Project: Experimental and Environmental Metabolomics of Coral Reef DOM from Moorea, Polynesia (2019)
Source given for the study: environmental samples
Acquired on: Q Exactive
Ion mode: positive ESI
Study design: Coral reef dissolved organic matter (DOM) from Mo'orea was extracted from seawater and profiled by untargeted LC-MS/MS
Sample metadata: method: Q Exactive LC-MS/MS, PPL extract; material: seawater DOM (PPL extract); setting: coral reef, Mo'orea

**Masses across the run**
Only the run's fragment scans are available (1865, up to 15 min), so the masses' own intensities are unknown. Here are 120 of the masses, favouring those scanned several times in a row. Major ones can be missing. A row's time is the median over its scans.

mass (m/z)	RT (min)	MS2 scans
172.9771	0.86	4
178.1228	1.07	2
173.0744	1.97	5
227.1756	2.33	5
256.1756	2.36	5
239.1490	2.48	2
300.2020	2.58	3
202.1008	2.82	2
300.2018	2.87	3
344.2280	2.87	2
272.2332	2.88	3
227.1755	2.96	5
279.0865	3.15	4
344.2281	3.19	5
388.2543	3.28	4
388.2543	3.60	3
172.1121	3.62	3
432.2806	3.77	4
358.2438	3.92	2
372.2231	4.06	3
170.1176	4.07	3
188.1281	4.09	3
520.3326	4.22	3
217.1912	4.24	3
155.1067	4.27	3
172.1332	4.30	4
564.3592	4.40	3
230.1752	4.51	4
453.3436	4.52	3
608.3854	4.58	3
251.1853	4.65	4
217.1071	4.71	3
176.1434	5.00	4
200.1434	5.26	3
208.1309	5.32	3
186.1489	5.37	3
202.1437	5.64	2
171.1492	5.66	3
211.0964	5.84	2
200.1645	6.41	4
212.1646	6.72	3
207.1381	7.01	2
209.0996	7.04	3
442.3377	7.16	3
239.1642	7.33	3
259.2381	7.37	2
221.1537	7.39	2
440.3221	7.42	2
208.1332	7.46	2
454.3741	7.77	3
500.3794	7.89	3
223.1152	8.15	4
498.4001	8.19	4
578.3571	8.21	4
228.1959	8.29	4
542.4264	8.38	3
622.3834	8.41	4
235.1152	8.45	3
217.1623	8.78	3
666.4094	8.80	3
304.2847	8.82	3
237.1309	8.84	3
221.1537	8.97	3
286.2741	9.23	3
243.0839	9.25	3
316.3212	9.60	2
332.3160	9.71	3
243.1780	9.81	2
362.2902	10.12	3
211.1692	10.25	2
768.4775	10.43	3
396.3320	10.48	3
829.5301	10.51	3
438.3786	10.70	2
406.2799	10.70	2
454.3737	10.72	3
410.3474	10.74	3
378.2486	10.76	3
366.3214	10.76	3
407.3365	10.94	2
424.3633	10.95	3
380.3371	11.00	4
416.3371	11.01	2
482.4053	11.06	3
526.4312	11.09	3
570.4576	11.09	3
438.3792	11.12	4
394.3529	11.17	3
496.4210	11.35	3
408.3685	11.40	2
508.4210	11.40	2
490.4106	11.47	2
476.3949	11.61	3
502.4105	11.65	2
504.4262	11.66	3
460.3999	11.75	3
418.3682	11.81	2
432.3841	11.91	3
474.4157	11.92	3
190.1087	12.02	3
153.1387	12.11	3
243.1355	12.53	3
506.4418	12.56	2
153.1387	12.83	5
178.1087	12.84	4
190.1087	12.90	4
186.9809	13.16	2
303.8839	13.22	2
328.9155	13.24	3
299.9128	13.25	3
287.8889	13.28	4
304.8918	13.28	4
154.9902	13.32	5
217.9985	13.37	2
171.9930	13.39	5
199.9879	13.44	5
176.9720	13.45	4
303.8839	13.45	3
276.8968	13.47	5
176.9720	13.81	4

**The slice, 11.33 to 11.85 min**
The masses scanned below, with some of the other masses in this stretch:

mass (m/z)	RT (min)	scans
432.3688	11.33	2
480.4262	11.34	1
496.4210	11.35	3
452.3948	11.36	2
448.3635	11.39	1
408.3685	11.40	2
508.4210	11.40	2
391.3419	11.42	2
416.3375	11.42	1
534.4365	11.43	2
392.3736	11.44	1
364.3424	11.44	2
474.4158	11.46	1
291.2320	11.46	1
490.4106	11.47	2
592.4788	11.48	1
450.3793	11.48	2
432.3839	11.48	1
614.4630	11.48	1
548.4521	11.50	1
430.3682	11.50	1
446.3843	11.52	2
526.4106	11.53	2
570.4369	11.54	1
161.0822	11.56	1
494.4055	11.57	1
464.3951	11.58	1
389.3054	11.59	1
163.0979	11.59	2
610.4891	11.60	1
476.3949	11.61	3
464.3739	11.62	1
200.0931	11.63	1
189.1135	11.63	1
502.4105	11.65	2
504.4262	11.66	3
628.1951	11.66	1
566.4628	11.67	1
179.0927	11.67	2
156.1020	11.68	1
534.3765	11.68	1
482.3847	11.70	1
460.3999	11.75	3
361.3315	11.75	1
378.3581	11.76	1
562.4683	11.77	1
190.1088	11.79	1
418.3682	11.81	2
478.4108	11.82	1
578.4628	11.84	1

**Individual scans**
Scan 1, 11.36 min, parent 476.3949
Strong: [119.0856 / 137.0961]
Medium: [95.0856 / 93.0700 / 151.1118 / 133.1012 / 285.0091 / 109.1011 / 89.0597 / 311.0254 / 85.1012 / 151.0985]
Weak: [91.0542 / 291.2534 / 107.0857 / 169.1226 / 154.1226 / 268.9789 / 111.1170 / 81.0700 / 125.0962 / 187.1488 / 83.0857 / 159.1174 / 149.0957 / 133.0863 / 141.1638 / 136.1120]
Ion formula probably C26H54NO6+. Another ion of the same compound would help confirm this.
Peak formulas, by exact mass:
  81.0700 C6H9+
  83.0857 C6H11+
  85.1012 C6H13+
  91.0542 C7H7+
  93.0700 C7H9+
  95.0856 C7H11+
  107.0857 C8H11+
  109.1011 C8H13+
  111.1170 C8H15+
  119.0856 C9H11+
  125.0962 C8H13O+
  133.1012 C10H13+
  136.1120 C9H14N+
  137.0961 C9H13O+
  141.1638 C10H21+
  149.0957 C10H13O+
  151.0985 C9H13NO+•
  151.1118 C10H15O+
  154.1226 C9H16NO+
  159.1174 C12H15+
  169.1226 C10H17O2+
  187.1488 C14H19+
  291.2534 C16H35O4+

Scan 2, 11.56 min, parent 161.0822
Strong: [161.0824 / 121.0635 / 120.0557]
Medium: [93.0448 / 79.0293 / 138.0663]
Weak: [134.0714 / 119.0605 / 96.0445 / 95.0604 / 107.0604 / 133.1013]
The ion is C8H9N4+.
Peak formulas, by exact mass:
  79.0293 C4H3N2+ loss of C4H6N2
  93.0448 C5H5N2+ loss of C3H4N2
  95.0604 C5H7N2+ loss of C3H2N2
  107.0604 C6H7N2+ loss of C2H2N2
  119.0605 C7H7N2+ loss of CH2N2
  120.0557 C6H6N3+ loss of C2H3N
  121.0635 C6H7N3+•
  134.0714 C7H8N3+ loss of HCN
  161.0824 C8H9N4+ (precursor)

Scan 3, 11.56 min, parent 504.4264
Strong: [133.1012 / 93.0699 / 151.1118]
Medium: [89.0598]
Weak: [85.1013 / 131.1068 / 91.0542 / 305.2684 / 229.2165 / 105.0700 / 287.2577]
Tentative formulas, best first: C28H58NO6+ 0.85. If right, neutral C28H54O6, [M+NH4]+. If C28H58NO6+: assigned product ions: 305.2684 C17H37O4+, 229.2165 C14H29O2+, 151.1118 C10H15O+, 133.1012 C10H13+, 131.1068 C7H15O2+, 105.0700 C8H9+, 93.0699 C7H9+, 91.0542 C7H7+, 85.1013 C6H13+. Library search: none.

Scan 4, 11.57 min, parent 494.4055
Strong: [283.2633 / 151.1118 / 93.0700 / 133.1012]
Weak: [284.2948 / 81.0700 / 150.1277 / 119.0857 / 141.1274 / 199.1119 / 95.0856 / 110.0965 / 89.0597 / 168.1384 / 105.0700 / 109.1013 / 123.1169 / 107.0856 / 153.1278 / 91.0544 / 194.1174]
The ion is C26H56NO7+. Likely class: Fatty Acyls. A better scan would help confirm this.
Peak formulas, by exact mass:
  81.0700 C6H9+
  93.0700 C7H9+
  95.0856 C7H11+
  119.0857 C9H11+
  133.1012 C10H13+
  141.1274 C9H17O+
  150.1277 C10H16N+
  151.1118 C10H15O+
  168.1384 C10H18NO+
  199.1119 C14H15O+
  284.2948 C18H38NO+

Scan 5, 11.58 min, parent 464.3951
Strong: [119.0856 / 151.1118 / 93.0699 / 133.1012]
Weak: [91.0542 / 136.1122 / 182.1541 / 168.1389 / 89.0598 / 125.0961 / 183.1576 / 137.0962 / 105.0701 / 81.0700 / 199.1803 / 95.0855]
Ion formula probably C25H54NO6+. Another ion of the same compound would help confirm this.
Peak formulas, by exact mass:
  81.0700 C6H9+
  91.0542 C7H7+
  93.0699 C7H9+
  105.0701 C8H9+
  119.0856 C9H11+
  125.0961 C8H13O+
  133.1012 C10H13+
  136.1122 C9H14N+
  137.0962 C9H13O+
  151.1118 C10H15O+
  168.1389 C10H18NO+
  182.1541 C11H20NO+

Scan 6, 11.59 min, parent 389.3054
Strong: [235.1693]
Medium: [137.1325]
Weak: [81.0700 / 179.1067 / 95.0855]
The ion is C25H41O3+.
Peak formulas, by exact mass:
  81.0700 C6H9+
  95.0855 C7H11+
  137.1325 C10H17+
  179.1067 C11H15O2+
  235.1693 C15H23O2+

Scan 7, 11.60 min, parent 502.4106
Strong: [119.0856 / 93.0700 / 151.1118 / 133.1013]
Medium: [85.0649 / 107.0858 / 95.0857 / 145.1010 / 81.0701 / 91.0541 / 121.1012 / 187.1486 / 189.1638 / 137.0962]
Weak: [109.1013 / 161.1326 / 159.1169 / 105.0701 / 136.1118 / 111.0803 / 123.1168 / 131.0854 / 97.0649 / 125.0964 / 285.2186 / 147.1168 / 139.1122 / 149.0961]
The ion is C28H56NO6+. A better scan would help confirm this.
Peak formulas, by exact mass:
  81.0701 C6H9+
  85.0649 C5H9O+
  91.0541 C7H7+
  93.0700 C7H9+
  95.0857 C7H11+
  97.0649 C6H9O+
  105.0701 C8H9+
  107.0858 C8H11+
  109.1013 C8H13+
  111.0803 C7H11O+
  119.0856 C9H11+
  121.1012 C9H13+
  123.1168 C9H15+
  125.0964 C8H13O+
  131.0854 C10H11+
  133.1013 C10H13+
  137.0962 C9H13O+
  139.1122 C9H15O+
  145.1010 C11H13+
  147.1168 C11H15+
  149.0961 C10H13O+
  151.1118 C10H15O+
  159.1169 C12H15+
  161.1326 C12H17+
  187.1486 C14H19+
  189.1638 C14H21+

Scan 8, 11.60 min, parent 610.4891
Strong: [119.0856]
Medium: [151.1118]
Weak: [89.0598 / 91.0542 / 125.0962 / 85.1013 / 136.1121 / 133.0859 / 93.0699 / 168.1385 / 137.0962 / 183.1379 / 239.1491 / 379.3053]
Ion formula probably C32H68NO9+. Another ion of the same compound would help confirm this.
Peak formulas, by exact mass:
  85.1013 C6H13+
  91.0542 C7H7+
  93.0699 C7H9+
  119.0856 C9H11+
  125.0962 C8H13O+
  136.1121 C9H14N+
  137.0962 C9H13O+
  151.1118 C10H15O+
  168.1385 C10H18NO+

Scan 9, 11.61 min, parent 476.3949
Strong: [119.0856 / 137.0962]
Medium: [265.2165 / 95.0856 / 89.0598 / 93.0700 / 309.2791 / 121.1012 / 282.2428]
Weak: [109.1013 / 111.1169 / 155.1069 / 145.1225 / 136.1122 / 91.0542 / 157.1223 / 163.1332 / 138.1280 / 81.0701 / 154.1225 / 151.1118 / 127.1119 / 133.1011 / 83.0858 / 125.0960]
Ion formula probably C26H54NO6+. Another ion of the same compound would help confirm this.
Peak formulas, by exact mass:
  81.0701 C6H9+
  91.0542 C7H7+
  93.0700 C7H9+
  95.0856 C7H11+
  109.1013 C8H13+
  111.1169 C8H15+
  119.0856 C9H11+
  121.1012 C9H13+
  127.1119 C8H15O+
  136.1122 C9H14N+
  137.0962 C9H13O+
  138.1280 C9H16N+
  145.1225 C8H17O2+
  151.1118 C10H15O+
  154.1225 C9H16NO+
  155.1069 C9H15O2+
  157.1223 C9H17O2+
  163.1332 C8H19O3+

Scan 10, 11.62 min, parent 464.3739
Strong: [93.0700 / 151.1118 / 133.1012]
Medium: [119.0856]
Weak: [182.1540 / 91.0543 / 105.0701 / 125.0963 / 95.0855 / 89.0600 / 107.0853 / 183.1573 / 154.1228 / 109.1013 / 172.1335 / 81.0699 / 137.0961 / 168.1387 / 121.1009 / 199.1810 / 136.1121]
Ion formula probably C28H50NO4+. A better scan would help confirm this.
Peak formulas, by exact mass:
  81.0699 C6H9+
  91.0543 C7H7+
  93.0700 C7H9+
  95.0855 C7H11+
  105.0701 C8H9+
  107.0853 C8H11+
  109.1013 C8H13+
  119.0856 C9H11+
  125.0963 C8H13O+
  133.1012 C10H13+
  137.0961 C9H13O+
  151.1118 C10H15O+
  154.1228 C9H16NO+
  172.1335 C9H18NO2+
  182.1540 C11H20NO+

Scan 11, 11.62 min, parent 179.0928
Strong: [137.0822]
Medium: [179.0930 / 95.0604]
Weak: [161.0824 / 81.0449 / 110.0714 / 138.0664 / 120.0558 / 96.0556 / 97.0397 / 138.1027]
The ion is C8H11N4O+.
Peak formulas, by exact mass:
  81.0449 C4H5N2+ loss of C4H6N2O
  95.0604 C5H7N2+ loss of C3H4N2O
  110.0714 C5H8N3+ loss of C3H3NO
  120.0558 C6H6N3+ loss of C2H5NO
  137.0822 C6H9N4+ loss of C2H2O
  138.0664 C6H8N3O+ loss of C2H3N
  161.0824 C8H9N4+ loss of H2O
  179.0930 C8H11N4O+ (precursor)

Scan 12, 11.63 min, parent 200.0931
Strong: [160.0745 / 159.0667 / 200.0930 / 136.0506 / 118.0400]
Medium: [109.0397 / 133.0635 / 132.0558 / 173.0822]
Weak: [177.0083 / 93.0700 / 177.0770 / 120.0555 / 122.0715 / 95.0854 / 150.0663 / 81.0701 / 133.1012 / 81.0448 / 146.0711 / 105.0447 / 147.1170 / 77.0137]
The ion is C10H10N5+.
Peak formulas, by exact mass:
  118.0400 C6H4N3+ loss of C4H6N2
  120.0555 C6H6N3+ loss of C4H4N2
  122.0715 C6H8N3+ loss of C4H2N2
  132.0558 C7H6N3+ loss of C3H4N2
  133.0635 C7H7N3+•
  159.0667 C8H7N4+ loss of C2H3N
  160.0745 C8H8N4+•
  173.0822 C9H9N4+ loss of HCN
  200.0930 C10H10N5+ (precursor)

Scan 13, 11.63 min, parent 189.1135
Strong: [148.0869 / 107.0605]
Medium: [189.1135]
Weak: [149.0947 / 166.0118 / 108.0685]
The ion is C10H13N4+.
Peak formulas, by exact mass:
  107.0605 C6H7N2+ loss of C4H6N2
  148.0869 C8H10N3+ loss of C2H3N
  189.1135 C10H13N4+ (precursor)

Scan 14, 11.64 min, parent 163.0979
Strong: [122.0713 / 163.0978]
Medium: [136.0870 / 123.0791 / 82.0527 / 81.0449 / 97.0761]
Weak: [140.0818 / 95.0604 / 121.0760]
The ion is C8H11N4+.
Peak formulas, by exact mass:
  81.0449 C4H5N2+ loss of C4H6N2
  95.0604 C5H7N2+ loss of C3H4N2
  97.0761 C5H9N2+ loss of C3H2N2
  122.0713 C6H8N3+ loss of C2H3N
  123.0791 C6H9N3+•
  136.0870 C7H10N3+ loss of HCN
  163.0978 C8H11N4+ (precursor)

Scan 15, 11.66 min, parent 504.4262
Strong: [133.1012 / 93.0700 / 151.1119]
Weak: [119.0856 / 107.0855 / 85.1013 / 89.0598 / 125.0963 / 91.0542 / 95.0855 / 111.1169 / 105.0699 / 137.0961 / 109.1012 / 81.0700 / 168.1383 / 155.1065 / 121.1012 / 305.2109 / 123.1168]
The ion is C28H58NO6+. Another ion of the same compound would help confirm this.
Peak formulas, by exact mass:
  81.0700 C6H9+
  85.1013 C6H13+
  91.0542 C7H7+
  93.0700 C7H9+
  95.0855 C7H11+
  105.0699 C8H9+
  107.0855 C8H11+
  109.1012 C8H13+
  111.1169 C8H15+
  119.0856 C9H11+
  125.0963 C8H13O+
  133.1012 C10H13+
  137.0961 C9H13O+
  151.1119 C10H15O+

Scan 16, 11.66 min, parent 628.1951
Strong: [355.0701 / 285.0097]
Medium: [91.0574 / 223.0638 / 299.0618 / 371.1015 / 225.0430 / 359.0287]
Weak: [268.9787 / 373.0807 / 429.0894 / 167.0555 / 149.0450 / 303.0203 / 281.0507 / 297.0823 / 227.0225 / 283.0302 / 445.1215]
Likely siloxane background ion.

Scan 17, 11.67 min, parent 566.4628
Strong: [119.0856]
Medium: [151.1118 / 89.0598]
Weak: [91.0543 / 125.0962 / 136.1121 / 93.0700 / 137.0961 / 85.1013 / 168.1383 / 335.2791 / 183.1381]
Likely formula C30H60O8 ([M+NH4]+, ion C30H64NO8+). A better scan would help confirm this.
Peak formulas, by exact mass:
  85.1013 C6H13+
  91.0543 C7H7+
  93.0700 C7H9+
  119.0856 C9H11+
  125.0962 C8H13O+
  137.0961 C9H13O+
  151.1118 C10H15O+
  168.1383 C10H18NO+

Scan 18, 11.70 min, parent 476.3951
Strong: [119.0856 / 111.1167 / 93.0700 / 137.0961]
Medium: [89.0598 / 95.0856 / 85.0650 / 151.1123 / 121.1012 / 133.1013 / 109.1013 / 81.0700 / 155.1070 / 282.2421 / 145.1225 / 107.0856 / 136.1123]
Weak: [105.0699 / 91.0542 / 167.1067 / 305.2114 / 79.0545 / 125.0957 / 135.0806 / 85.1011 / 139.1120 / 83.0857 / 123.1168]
Ion formula probably C26H54NO6+. Another ion of the same compound would help confirm this.
Peak formulas, by exact mass:
  79.0545 C6H7+
  81.0700 C6H9+
  83.0857 C6H11+
  85.0650 C5H9O+
  85.1011 C6H13+
  91.0542 C7H7+
  93.0700 C7H9+
  95.0856 C7H11+
  105.0699 C8H9+
  107.0856 C8H11+
  109.1013 C8H13+
  111.1167 C8H15+
  119.0856 C9H11+
  121.1012 C9H13+
  123.1168 C9H15+
  125.0957 C8H13O+
  133.1013 C10H13+
  135.0806 C9H11O+
  136.1123 C9H14N+
  137.0961 C9H13O+
  139.1120 C9H15O+
  145.1225 C8H17O2+
  151.1123 C10H15O+
  155.1070 C9H15O2+
  167.1067 C10H15O2+

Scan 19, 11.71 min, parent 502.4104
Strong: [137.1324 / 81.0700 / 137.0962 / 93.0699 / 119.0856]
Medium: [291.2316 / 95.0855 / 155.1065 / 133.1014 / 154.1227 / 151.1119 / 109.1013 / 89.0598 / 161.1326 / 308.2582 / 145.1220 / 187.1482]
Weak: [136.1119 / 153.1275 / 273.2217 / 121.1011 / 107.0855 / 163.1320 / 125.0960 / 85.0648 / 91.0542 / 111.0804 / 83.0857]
Ion formula probably C28H56NO6+.
Peak formulas, by exact mass:
  81.0700 C6H9+
  83.0857 C6H11+
  85.0648 C5H9O+
  91.0542 C7H7+
  93.0699 C7H9+
  95.0855 C7H11+
  107.0855 C8H11+
  109.1013 C8H13+
  111.0804 C7H11O+
  119.0856 C9H11+
  121.1011 C9H13+
  125.0960 C8H13O+
  133.1014 C10H13+
  137.0962 C9H13O+
  137.1324 C10H17+
  145.1220 C8H17O2+
  151.1119 C10H15O+
  153.1275 C10H17O+
  154.1227 C9H16NO+
  155.1065 C9H15O2+
  161.1326 C12H17+
  163.1320 C8H19O3+
  187.1482 C14H19+
  273.2217 C19H29O+

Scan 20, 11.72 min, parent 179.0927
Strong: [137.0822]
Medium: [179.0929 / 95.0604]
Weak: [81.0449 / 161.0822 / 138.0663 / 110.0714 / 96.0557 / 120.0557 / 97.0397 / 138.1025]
The ion is C8H11N4O+.
Peak formulas, by exact mass:
  81.0449 C4H5N2+ loss of C4H6N2O
  95.0604 C5H7N2+ loss of C3H4N2O
  96.0557 C4H6N3+ loss of C4H5NO
  110.0714 C5H8N3+ loss of C3H3NO
  120.0557 C6H6N3+ loss of C2H5NO
  137.0822 C6H9N4+ loss of C2H2O
  138.0663 C6H8N3O+ loss of C2H3N
  161.0822 C8H9N4+ loss of H2O
  179.0929 C8H11N4O+ (precursor)

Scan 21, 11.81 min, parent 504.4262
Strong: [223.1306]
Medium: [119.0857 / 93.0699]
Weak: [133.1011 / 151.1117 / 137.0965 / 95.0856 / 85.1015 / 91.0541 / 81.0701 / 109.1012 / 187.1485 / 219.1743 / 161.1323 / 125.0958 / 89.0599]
Ion formula probably C28H58NO6+. Another ion of the same compound would help confirm this.

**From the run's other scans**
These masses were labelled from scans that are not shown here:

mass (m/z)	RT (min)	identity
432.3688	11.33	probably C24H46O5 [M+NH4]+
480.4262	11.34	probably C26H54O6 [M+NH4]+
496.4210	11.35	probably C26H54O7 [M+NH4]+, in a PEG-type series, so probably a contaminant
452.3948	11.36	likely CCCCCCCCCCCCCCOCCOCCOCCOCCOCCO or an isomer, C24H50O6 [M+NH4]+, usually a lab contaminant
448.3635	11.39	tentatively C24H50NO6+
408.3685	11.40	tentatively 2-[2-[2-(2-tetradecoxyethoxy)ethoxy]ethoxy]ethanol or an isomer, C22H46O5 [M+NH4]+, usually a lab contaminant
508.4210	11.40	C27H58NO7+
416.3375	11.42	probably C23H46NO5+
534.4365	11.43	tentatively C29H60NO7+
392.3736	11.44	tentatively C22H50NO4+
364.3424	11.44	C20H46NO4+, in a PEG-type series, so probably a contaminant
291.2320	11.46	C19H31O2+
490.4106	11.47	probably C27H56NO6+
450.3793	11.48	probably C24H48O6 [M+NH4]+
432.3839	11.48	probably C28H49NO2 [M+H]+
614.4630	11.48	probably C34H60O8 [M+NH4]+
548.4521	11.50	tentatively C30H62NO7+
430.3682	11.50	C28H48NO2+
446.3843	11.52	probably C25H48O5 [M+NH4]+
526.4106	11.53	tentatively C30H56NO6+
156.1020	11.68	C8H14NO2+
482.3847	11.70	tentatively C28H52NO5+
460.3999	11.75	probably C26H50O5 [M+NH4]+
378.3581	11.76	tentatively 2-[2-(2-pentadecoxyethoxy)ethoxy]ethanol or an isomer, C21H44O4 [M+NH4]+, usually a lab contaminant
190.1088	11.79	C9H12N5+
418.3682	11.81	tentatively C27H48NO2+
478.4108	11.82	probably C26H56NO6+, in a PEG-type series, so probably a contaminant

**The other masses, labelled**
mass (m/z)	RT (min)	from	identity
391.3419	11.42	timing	probably [M+H]+ of the molecule that gives 408.3685 (C22H46O5), usually a lab contaminant
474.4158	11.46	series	probably an ethoxylated polymer, one of a series with steps of C2H4O
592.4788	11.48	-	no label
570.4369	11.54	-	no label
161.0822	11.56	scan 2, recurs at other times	C8H9N4+ (perhaps background, or a peak's tail)
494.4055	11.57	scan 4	probably C26H56NO7+
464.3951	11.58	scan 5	tentatively C25H54NO6+
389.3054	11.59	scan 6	C25H41O3+
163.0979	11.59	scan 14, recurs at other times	C8H11N4+ (perhaps background, or a peak's tail)
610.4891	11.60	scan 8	tentatively C32H68NO9+, in a PEG-type series, so probably a contaminant
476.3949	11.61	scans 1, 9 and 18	tentatively C26H54NO6+
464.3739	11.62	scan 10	tentatively C28H50NO4+
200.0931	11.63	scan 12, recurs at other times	C10H10N5+ (perhaps background, or a peak's tail)
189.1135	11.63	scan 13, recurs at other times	C10H13N4+ (perhaps background, or a peak's tail)
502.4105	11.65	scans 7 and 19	probably C28H56NO6+
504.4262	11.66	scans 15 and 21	probably C28H58NO6+
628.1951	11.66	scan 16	probably a siloxane background ion
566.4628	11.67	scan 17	probably C30H60O8 [M+NH4]+, in a PEG-type series, so probably a contaminant
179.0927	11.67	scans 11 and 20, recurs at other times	C8H11N4O+ (perhaps background, or a peak's tail)
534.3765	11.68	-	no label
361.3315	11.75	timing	probably [M+H]+ of the molecule that gives 378.3581 (tentatively 2-[2-(2-pentadecoxyethoxy)ethoxy]ethanol or an isomer), usually a lab contaminant
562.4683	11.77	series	probably an ethoxylated polymer, one of a series with steps of C2H4O
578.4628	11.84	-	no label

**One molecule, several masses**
- At 11.40 min, 2 masses probably come from one molecule, tentatively 2-[2-[2-(2-tetradecoxyethoxy)ethoxy]ethoxy]ethanol or an isomer (C22H46O5), usually a lab contaminant: 408.3685 [M+NH4]+ and 391.3419 [M+H]+.
- At 11.76 min, 2 masses probably come from one molecule, tentatively 2-[2-(2-pentadecoxyethoxy)ethoxy]ethanol or an isomer (C21H44O4), usually a lab contaminant: 378.3581 [M+NH4]+ and 361.3315 [M+H]+.